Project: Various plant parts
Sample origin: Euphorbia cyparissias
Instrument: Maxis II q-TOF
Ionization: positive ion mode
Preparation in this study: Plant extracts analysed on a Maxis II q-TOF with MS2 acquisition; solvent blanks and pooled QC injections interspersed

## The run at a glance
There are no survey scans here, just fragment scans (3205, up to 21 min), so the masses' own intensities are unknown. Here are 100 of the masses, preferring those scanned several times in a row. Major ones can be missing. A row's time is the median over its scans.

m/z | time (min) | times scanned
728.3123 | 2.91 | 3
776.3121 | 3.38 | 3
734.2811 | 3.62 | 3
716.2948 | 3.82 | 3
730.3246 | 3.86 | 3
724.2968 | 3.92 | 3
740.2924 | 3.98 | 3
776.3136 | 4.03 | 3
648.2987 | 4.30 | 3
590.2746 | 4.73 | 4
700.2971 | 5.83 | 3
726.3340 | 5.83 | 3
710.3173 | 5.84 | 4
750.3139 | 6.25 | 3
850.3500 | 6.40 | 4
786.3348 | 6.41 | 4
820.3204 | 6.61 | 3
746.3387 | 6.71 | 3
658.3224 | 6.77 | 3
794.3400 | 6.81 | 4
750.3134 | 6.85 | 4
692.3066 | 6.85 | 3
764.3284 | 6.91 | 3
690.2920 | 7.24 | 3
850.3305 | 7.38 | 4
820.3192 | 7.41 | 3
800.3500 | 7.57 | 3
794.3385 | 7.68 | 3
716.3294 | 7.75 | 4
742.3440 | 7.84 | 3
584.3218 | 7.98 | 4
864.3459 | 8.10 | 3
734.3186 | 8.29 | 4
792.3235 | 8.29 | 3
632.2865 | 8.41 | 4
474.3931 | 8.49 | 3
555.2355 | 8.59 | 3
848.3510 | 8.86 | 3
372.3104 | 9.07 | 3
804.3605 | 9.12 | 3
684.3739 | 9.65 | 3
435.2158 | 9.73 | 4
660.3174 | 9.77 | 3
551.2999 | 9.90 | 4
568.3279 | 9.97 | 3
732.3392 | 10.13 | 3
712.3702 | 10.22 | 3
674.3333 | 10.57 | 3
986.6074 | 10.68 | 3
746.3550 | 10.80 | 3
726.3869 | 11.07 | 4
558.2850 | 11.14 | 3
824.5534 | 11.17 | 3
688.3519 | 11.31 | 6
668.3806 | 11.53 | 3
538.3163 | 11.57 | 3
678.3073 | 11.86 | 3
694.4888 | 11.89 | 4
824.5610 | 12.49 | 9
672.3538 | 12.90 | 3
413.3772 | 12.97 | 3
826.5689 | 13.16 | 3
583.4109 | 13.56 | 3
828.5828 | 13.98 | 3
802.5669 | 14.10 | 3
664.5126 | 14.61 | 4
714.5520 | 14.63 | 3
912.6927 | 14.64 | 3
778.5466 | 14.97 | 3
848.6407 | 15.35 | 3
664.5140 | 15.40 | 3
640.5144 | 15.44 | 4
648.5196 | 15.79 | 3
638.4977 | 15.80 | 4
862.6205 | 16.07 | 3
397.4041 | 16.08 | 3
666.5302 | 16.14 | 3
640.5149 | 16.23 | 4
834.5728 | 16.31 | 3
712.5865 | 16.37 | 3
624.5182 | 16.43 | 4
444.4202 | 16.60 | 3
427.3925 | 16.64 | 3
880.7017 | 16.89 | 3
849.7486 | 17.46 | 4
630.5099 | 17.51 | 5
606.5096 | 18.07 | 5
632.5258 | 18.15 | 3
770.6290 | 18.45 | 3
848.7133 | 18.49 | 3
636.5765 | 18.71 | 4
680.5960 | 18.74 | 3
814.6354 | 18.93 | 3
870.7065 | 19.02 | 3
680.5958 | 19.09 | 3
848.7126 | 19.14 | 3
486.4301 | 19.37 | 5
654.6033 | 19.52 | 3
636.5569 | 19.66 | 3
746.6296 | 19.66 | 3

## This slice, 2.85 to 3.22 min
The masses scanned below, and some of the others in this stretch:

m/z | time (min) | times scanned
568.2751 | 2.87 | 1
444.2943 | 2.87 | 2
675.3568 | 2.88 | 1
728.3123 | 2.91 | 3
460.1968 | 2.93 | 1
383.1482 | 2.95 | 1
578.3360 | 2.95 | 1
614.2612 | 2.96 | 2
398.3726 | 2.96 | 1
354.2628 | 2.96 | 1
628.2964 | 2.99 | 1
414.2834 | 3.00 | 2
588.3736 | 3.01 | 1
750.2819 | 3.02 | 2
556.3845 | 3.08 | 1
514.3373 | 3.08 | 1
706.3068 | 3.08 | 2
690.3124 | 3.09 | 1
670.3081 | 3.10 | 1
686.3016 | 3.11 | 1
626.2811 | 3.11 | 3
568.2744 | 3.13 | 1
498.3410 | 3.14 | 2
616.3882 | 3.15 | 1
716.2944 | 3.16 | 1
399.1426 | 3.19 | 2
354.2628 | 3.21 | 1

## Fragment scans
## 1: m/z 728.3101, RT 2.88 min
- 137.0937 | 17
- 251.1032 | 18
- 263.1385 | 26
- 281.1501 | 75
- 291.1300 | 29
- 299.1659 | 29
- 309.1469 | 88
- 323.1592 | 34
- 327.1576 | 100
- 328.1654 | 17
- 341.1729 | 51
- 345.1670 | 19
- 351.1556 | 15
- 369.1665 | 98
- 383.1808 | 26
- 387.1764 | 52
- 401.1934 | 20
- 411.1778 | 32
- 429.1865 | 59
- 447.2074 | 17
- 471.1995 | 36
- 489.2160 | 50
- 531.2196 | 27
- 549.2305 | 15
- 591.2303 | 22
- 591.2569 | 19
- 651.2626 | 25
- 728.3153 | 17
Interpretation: Composition C34H50NO16+; not identified further. Confidence 0.99.
Peak formulas, by exact mass: 299.1659 C19H23O3+ | 309.1469 C20H21O3+ | 327.1576 C20H23O4+ | 328.1654 C20H24O4+• | 341.1729 C21H25O4+ | 345.1670 C20H25O5+ | 369.1665 C29H21+ | 383.1808 C30H23+ | 387.1764 C29H23O+ | 401.1934 C23H29O6+ | 411.1778 C24H27O6+ | 447.2074 C17H35O13+ | 471.1995 C26H31O8+ | 489.2160 C19H37O14+ | 531.2196 C28H35O10+ | 549.2305 C28H37O11+ | 591.2303 C26H39O15+ | 651.2626 C32H43O14+ (loss of C2H7NO2) | 728.3153 C34H50NO16+ precursor

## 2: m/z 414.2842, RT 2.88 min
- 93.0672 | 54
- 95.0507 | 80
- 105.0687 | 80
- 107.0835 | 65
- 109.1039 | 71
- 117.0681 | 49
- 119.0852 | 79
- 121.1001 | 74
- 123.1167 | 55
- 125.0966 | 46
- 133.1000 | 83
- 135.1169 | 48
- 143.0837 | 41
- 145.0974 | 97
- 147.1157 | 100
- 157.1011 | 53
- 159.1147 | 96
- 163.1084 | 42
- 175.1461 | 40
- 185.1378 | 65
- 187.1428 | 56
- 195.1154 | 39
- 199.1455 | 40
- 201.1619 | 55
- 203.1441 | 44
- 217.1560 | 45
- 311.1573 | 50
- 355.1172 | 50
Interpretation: Ion formula probably C22H40NO6+. Some main peaks are unassigned, so the spectrum may be mixed.

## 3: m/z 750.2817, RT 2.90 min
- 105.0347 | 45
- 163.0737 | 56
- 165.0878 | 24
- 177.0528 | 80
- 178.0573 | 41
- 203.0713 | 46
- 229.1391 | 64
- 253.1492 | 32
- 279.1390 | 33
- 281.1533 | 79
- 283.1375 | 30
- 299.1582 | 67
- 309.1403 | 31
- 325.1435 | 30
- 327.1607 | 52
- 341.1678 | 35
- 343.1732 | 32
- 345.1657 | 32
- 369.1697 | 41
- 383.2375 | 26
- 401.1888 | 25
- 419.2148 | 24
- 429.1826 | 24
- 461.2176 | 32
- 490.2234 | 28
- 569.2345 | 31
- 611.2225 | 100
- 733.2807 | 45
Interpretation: Ion formula probably C32H48NO19+. Confidence 0.68.
Peak formulas, by exact mass: 105.0347 C7H5O+ | 203.0713 C12H11O3+ | 279.1390 C19H19O2+ | 281.1533 C19H21O2+ | 283.1375 C11H23O8+ | 325.1435 C20H21O4+ | 327.1607 C20H23O4+ | 343.1732 C17H27O7+ | 345.1657 C27H21+ | 369.1697 C22H25O5+ | 383.2375 C28H31O+ | 401.1888 C30H25O+ | 461.2176 C25H33O8+ | 490.2234 C29H32NO6+ | 569.2345 C31H37O10+ | 733.2807 C32H47NO18+•

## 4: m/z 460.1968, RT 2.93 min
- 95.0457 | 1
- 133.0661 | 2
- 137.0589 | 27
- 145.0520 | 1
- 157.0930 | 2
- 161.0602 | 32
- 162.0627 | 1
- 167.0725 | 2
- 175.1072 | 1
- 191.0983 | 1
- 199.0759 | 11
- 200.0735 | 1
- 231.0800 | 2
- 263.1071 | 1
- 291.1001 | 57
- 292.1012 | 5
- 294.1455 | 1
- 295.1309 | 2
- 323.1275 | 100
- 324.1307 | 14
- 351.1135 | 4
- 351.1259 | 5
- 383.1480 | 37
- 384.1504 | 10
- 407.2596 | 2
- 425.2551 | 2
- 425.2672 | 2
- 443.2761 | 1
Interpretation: Tentatively Dimeric coniferyl acetate, COc1cc(C2Oc3c(OC)cc(C=CCOC(C)=O)cc3C2COC(C)=O)ccc1O (C24H26O8, [M+NH4]+). Confidence 0.57.
Ranked candidates for C24H26O8 [M+NH4]+: 57% Dimeric coniferyl acetate, COc1cc(C2Oc3c(OC)cc(C=CCOC(C)=O)cc3C2COC(C)=O)ccc1O | 43% not listed
Peak formulas, by exact mass: 137.0589 C8H9O2+ | 161.0602 C10H9O2+ | 199.0759 C13H11O2+ | 323.1275 C20H19O4+ | 383.1480 C22H23O6+ (loss of C2H7NO2)

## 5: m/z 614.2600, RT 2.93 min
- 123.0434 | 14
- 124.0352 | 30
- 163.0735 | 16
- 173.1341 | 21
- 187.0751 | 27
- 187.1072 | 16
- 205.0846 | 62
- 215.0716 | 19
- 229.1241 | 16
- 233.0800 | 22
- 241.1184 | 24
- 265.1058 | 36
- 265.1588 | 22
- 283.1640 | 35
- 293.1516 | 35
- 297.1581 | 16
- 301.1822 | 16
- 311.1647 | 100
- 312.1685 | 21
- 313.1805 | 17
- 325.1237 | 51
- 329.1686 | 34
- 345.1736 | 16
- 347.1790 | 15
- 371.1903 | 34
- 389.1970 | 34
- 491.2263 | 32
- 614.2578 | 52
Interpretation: Ion formula probably C32H40NO11+. Confidence 0.51.
Peak formulas, by exact mass: 123.0434 C7H7O2+ | 187.0751 C12H11O2+ | 205.0846 C12H13O3+ | 215.0716 C13H11O3+ | 233.0800 C13H13O4+ | 265.1058 C14H17O5+ | 265.1588 C19H21O+ | 293.1516 C20H21O2+ | 297.1581 C15H23NO5+• | 311.1647 C20H23O3+ | 313.1805 C20H25O3+ | 325.1237 C23H17O2+ | 345.1736 C13H29O10+ | 371.1903 C15H31O10+ | 389.1970 C22H29O6+ | 491.2263 C26H35O9+ | 614.2578 C32H40NO11+ precursor

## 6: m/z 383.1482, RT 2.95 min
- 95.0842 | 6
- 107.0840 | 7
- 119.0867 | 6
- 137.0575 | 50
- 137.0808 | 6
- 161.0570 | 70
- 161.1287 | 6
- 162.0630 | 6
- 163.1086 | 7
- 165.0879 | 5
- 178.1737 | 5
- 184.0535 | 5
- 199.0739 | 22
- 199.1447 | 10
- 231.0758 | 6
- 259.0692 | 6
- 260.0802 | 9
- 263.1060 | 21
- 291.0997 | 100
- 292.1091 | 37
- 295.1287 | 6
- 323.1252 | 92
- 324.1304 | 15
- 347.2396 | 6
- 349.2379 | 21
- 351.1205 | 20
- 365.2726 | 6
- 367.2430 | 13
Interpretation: Ion C22H23O6+, likely [M+H-H2O]+ of C22H24O7; structure open. This scan alone may not settle the call. Confidence 0.72.
Peak formulas, by exact mass: 119.0867 C9H11+ | 137.0808 C5H13O4+ | 199.0739 C13H11O2+ | 263.1060 C18H15O2+ | 291.0997 C19H15O3+ (loss of C3H8O3) | 292.1091 C19H16O3+• | 323.1252 C20H19O4+ (loss of C2H4O2) | 351.1205 C21H19O5+ (loss of CH4O)

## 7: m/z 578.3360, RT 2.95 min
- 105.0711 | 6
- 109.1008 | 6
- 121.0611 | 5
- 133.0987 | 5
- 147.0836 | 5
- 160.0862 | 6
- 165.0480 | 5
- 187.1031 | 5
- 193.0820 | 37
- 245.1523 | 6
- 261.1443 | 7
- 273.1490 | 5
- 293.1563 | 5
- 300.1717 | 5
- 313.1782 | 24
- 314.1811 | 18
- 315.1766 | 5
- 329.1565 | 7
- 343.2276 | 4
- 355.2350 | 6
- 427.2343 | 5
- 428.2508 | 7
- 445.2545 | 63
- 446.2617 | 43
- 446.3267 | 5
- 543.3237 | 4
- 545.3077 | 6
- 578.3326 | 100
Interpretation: Small ions: 109.1008 C8H13+, 105.0711 C8H9+.

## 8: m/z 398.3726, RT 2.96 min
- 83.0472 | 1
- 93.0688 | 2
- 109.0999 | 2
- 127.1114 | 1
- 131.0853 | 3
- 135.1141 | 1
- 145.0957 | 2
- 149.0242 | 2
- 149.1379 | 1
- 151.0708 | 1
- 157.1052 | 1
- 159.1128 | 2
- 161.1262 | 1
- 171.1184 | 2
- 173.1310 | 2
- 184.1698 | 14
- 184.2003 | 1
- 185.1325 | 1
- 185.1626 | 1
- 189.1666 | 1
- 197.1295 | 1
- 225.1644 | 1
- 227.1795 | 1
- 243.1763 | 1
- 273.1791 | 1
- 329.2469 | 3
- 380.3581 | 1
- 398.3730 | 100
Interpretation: Ranked ion formulas (unconfirmed): C23H48N3O2+ 0.57. Top candidate: [M+H]+ of C23H47N3O2. Assuming C23H48N3O2+: assigned product ions: 197.1295 C10H17N2O2+, 185.1325 C14H17+, 184.1698 C11H22NO+, 159.1128 C7H15N2O2+, 131.0853 C10H11+, 127.1114 C8H15O+, 109.0999 C8H13+, 93.0688 C7H9+.

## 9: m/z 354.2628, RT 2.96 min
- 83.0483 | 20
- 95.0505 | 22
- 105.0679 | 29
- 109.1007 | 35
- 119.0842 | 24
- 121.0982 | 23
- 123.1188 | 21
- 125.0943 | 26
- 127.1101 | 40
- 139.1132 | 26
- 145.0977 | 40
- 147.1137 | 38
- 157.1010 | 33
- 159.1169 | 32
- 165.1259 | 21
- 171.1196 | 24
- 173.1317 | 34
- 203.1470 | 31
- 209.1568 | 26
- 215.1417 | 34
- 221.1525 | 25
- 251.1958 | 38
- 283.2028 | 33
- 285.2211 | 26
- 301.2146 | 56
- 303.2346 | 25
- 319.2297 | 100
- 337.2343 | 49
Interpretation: Composition C20H36NO4+; not identified further. This scan alone may not settle the call.

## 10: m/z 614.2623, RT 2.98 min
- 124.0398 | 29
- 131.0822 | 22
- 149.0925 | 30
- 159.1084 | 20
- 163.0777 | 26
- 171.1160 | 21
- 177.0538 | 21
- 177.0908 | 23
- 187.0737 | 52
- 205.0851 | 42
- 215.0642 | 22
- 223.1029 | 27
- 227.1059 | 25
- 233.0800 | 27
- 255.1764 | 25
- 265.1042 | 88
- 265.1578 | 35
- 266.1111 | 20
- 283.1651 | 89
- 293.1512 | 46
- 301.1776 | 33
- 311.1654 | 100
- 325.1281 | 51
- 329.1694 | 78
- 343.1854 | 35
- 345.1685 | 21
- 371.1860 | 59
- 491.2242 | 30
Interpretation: No confident match or formula.

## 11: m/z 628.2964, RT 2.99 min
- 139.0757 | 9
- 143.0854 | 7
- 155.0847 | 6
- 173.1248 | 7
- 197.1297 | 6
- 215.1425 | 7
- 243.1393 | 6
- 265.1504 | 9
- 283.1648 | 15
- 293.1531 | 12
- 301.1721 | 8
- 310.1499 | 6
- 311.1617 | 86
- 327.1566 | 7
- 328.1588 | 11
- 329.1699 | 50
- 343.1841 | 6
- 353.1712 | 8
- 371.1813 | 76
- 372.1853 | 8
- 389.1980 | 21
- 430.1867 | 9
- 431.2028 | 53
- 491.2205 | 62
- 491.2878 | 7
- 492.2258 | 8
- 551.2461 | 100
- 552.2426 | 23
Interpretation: Ion formula probably C30H46NO13+. Confidence 0.84.
Peak formulas, by exact mass: 139.0757 C8H11O2+ | 143.0854 C11H11+ | 155.0847 C12H11+ | 215.1425 C15H19O+ | 243.1393 C16H19O2+ | 293.1531 C20H21O2+ | 310.1499 C12H24NO8+ | 311.1617 C20H23O3+ | 327.1566 C20H23O4+ | 328.1588 C12H26NO9+ | 389.1980 C22H29O6+ | 551.2461 C28H39O11+ (loss of C2H7NO2) | 552.2426 C27H38NO11+ (loss of C3H8O2)

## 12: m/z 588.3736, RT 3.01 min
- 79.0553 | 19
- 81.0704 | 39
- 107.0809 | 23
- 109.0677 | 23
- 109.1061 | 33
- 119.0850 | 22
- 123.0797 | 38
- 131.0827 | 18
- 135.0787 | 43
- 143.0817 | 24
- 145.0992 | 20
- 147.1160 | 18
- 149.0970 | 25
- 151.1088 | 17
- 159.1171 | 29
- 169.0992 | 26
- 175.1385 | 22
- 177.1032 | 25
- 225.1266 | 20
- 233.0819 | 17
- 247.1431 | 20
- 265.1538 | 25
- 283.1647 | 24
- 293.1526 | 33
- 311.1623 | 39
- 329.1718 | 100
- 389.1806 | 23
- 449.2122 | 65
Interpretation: Small ions: 159.1171 C12H15+, 149.0970 C10H13O+, 107.0809 C3H11N2O2+, 81.0704 C6H9+, 79.0553 C6H7+.

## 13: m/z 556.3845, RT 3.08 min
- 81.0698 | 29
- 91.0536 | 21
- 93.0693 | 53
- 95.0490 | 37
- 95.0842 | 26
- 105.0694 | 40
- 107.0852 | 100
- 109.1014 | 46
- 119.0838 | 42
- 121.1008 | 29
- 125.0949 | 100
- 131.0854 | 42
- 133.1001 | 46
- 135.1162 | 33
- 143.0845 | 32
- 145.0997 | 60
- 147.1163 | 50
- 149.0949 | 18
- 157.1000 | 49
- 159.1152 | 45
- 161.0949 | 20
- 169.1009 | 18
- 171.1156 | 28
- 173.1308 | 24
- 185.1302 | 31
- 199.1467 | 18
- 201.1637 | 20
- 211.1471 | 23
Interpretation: Ion C30H54NO8+, likely [M+NH4]+ of C30H50O8; structure open. Confidence 0.90. Likely class: Prenol lipids. This scan alone may not settle the call.
Peak formulas, by exact mass: 81.0698 C6H9+ | 91.0536 C7H7+ | 93.0693 C7H9+ | 95.0490 C6H7O+ | 95.0842 C7H11+ | 105.0694 C8H9+ | 107.0852 C8H11+ | 109.1014 C8H13+ | 121.1008 C9H13+ | 125.0949 C8H13O+ | 131.0854 C10H11+ | 133.1001 C10H13+ | 135.1162 C10H15+ | 143.0845 C11H11+ | 147.1163 C11H15+ | 149.0949 C10H13O+ | 157.1000 C12H13+ | 161.0949 C11H13O+ | 169.1009 C13H13+ | 171.1156 C13H15+ | 199.1467 C15H19+ | 201.1637 C15H21+ | 211.1471 C16H19+

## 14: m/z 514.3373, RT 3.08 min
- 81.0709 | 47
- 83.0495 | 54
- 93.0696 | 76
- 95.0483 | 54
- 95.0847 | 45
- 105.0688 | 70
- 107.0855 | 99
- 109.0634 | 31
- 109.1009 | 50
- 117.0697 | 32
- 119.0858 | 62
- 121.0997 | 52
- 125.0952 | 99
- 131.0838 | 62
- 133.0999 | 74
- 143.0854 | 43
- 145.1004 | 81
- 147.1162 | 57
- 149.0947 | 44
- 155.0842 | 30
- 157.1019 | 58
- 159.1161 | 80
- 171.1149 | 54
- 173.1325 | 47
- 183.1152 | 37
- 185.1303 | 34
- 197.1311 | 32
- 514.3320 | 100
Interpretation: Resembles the [M+NH4]+ spectrum of a known compound (C=C1C(OC2OCC(O)C(O)C2O)CC2C(C)(C)C(O)CCC2(C)C1CCC(C)=CCO, m/z 472.3269); the precursor differs by +C2H2O. Likely C27H44O8, observed as [M+NH4]+. The formula is firmer than the structure.
Peak formulas, by exact mass: 81.0709 C6H9+ | 93.0696 C7H9+ | 95.0847 C7H11+ | 105.0688 C8H9+ | 107.0855 C8H11+ | 109.1009 C8H13+ | 117.0697 C9H9+ | 119.0858 C9H11+ | 125.0952 C8H13O+ | 133.0999 C10H13+ | 143.0854 C11H11+ | 145.1004 C11H13+ | 147.1162 C11H15+ | 157.1019 C12H13+ | 159.1161 C12H15+ | 173.1325 C13H17+ | 197.1311 C15H17+ | 514.3320 C27H48NO8+ precursor

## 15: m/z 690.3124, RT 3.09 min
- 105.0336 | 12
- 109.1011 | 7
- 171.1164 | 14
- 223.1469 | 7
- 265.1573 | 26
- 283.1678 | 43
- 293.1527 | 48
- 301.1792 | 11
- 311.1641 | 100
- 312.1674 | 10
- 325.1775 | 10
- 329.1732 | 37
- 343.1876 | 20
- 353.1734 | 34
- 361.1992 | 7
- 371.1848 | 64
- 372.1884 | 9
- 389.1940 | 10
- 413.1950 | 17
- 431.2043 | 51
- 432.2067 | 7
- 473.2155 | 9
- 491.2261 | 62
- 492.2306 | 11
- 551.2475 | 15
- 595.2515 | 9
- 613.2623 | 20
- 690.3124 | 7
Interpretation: Ion C35H48NO13+, likely [M+NH4]+ of C35H44O13; structure open. Confidence 0.99.
Peak formulas, by exact mass: 105.0336 C7H5O+ | 109.1011 C8H13+ | 171.1164 C13H15+ | 223.1469 C17H19+ | 265.1573 C19H21O+ | 283.1678 C19H23O2+ | 293.1527 C20H21O2+ | 301.1792 C19H25O3+ | 311.1641 C20H23O3+ | 325.1775 C21H25O3+ | 329.1732 C20H25O4+ | 353.1734 C22H25O4+ | 361.1992 C21H29O5+ | 371.1848 C22H27O5+ | 389.1940 C22H29O6+ | 413.1950 C24H29O6+ | 431.2043 C24H31O7+ | 473.2155 C26H33O8+ | 491.2261 C26H35O9+ | 551.2475 C28H39O11+ | 595.2515 C33H39O10+ | 613.2623 C33H41O11+ (loss of C2H7NO2) | 690.3124 C35H48NO13+ precursor

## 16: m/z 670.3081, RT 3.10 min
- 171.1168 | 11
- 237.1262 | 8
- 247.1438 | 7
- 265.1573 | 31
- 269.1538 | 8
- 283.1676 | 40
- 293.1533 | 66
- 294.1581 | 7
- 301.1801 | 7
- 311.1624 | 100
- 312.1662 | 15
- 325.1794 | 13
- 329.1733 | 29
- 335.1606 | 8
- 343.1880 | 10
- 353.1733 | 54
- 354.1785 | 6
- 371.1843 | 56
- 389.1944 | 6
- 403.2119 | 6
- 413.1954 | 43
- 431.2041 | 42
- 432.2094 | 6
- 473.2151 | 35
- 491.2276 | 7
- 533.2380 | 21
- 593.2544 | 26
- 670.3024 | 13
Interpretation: Ion C32H48NO14+, likely [M+NH4]+ of C32H44O14; structure open. Confidence 1.00.
Peak formulas, by exact mass: 171.1168 C13H15+ | 237.1262 C17H17O+ | 265.1573 C19H21O+ | 269.1538 C18H21O2+ | 283.1676 C19H23O2+ | 293.1533 C20H21O2+ | 301.1801 C19H25O3+ | 311.1624 C20H23O3+ | 325.1794 C21H25O3+ | 329.1733 C20H25O4+ | 343.1880 C21H27O4+ | 353.1733 C22H25O4+ | 371.1843 C22H27O5+ | 389.1944 C22H29O6+ | 403.2119 C23H31O6+ | 413.1954 C24H29O6+ | 431.2041 C24H31O7+ | 473.2151 C26H33O8+ | 491.2276 C26H35O9+ | 533.2380 C28H37O10+ | 670.3024 C32H48NO14+ precursor

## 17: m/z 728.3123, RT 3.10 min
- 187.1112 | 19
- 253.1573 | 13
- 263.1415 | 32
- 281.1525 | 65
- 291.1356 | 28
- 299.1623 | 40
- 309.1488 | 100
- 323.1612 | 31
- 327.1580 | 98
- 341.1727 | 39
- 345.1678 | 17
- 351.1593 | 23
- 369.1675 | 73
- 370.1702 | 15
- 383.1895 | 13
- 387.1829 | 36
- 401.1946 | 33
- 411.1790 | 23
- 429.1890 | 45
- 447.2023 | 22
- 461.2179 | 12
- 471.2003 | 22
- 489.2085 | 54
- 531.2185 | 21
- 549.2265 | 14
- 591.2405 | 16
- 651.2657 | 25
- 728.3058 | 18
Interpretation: Composition C34H50NO16+; not identified further. Confidence 0.99.
Peak formulas, by exact mass: 187.1112 C13H15O+ | 253.1573 C18H21O+ | 263.1415 C19H19O+ | 281.1525 C19H21O2+ | 299.1623 C19H23O3+ | 309.1488 C20H21O3+ | 327.1580 C20H23O4+ | 341.1727 C21H25O4+ | 345.1678 C20H25O5+ | 351.1593 C22H23O4+ | 369.1675 C22H25O5+ | 383.1895 C16H31O10+ | 401.1946 C23H29O6+ | 411.1790 C24H27O6+ | 429.1890 C24H29O7+ | 447.2023 C24H31O8+ | 461.2179 C25H33O8+ | 471.2003 C26H31O8+ | 489.2085 C26H33O9+ | 531.2185 C28H35O10+ | 591.2405 C30H39O12+ | 651.2657 C32H43O14+ (loss of C2H7NO2) | 728.3058 C34H50NO16+ precursor

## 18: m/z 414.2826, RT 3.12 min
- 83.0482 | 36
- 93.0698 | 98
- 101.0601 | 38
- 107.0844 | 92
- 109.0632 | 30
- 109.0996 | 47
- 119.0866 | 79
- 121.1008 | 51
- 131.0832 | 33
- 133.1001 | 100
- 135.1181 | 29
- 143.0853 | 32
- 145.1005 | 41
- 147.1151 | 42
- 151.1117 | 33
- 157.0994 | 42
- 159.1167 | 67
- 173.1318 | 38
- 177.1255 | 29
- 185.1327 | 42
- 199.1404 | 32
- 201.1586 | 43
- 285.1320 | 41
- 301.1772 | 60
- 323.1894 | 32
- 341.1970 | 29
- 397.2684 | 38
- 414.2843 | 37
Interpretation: Ion formula probably C22H40NO6+. Confidence 0.53.
Peak formulas, by exact mass: 83.0482 C5H7O+ | 93.0698 C7H9+ | 101.0601 C5H9O2+ | 107.0844 C8H11+ | 119.0866 C9H11+ | 121.1008 C9H13+ | 133.1001 C10H13+ | 143.0853 C11H11+ | 145.1005 C11H13+ | 151.1117 C10H15O+ | 159.1167 C12H15+ | 173.1318 C13H17+ | 185.1327 C14H17+ | 285.1320 C14H21O6+ | 341.1970 C18H29O6+ (loss of C4H11N) | 414.2843 C22H40NO6+ precursor

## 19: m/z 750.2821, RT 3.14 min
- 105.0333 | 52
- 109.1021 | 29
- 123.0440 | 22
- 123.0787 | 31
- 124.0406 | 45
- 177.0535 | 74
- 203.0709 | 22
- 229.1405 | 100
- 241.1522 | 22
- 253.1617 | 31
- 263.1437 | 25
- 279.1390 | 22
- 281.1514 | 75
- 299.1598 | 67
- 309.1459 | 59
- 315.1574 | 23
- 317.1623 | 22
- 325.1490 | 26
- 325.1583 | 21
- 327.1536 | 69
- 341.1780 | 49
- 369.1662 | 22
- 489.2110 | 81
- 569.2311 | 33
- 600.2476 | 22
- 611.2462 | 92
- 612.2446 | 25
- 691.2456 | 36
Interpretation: Ion formula probably C32H48NO19+. Confidence 0.82.
Peak formulas, by exact mass: 105.0333 C7H5O+ | 109.1021 C8H13+ | 123.0440 C7H7O2+ | 177.0535 C10H9O3+ | 203.0709 C12H11O3+ | 263.1437 C19H19O+ | 279.1390 C19H19O2+ | 281.1514 C19H21O2+ | 315.1574 C19H23O4+ | 317.1623 C18H23NO4+• | 325.1490 C13H25O9+ | 325.1583 C24H21O+ | 369.1662 C29H21+ | 489.2110 C26H33O9+ | 569.2311 C20H41O18+ | 611.2462 C25H41NO16+• | 691.2456 C30H43O18+ (loss of C2H5NO)

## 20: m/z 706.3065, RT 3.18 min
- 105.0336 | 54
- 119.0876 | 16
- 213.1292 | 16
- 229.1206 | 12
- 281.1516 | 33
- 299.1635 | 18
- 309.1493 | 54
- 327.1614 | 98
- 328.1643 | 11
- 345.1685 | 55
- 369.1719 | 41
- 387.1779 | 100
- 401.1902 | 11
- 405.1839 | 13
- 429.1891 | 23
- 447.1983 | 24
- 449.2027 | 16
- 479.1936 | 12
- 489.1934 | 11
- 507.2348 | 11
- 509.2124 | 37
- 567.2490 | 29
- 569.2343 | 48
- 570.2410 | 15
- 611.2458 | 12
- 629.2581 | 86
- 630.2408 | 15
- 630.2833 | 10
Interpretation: Composition C35H48NO14+; not identified further. Confidence 0.99.
Peak formulas, by exact mass: 105.0336 C7H5O+ | 229.1206 C15H17O2+ | 281.1516 C19H21O2+ | 299.1635 C19H23O3+ | 309.1493 C20H21O3+ | 345.1685 C20H25O5+ | 387.1779 C22H27O6+ | 429.1891 C24H29O7+ | 447.1983 C24H31O8+ | 449.2027 C20H33O11+ | 489.1934 C22H33O12+ | 507.2348 C30H35O7+ | 509.2124 C21H35NO13+• | 569.2343 C31H37O10+ | 611.2458 C33H39O11+ | 629.2581 C33H41O12+ (loss of C2H7NO2)

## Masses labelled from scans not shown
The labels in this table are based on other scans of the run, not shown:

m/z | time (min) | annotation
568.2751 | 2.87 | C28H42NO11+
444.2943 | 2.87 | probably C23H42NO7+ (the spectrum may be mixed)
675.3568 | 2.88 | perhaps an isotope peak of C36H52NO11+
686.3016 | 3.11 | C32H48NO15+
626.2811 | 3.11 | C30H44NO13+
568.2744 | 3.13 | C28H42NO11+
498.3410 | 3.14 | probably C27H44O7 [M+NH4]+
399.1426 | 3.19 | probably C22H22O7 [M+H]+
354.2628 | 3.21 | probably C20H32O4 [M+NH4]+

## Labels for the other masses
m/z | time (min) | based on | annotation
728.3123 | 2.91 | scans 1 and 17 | C34H50NO16+
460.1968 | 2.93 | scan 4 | tentatively Dimeric coniferyl acetate, C24H26O8 [M+NH4]+
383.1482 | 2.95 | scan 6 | probably C22H24O7 [M+H-H2O]+
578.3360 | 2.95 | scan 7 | unlabelled
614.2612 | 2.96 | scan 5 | tentatively C32H40NO11+
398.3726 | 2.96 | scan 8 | unlabelled
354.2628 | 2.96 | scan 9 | probably C20H36NO4+
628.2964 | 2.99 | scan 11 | tentatively C30H46NO13+
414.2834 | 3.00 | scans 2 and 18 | tentatively C22H40NO6+ (the spectrum may be mixed)
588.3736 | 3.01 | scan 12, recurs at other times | unlabelled (perhaps background, or a peak's tail)
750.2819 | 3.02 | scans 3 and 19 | tentatively C32H48NO19+
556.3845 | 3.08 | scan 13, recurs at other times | probably C30H50O8 [M+NH4]+ (perhaps background, or a peak's tail)
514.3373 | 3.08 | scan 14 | probably C27H44O8 [M+NH4]+
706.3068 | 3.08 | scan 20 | C35H48NO14+
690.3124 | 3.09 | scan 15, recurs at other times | probably C35H44O13 [M+NH4]+ (perhaps background, or a peak's tail)
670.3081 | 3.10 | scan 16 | probably C32H44O14 [M+NH4]+
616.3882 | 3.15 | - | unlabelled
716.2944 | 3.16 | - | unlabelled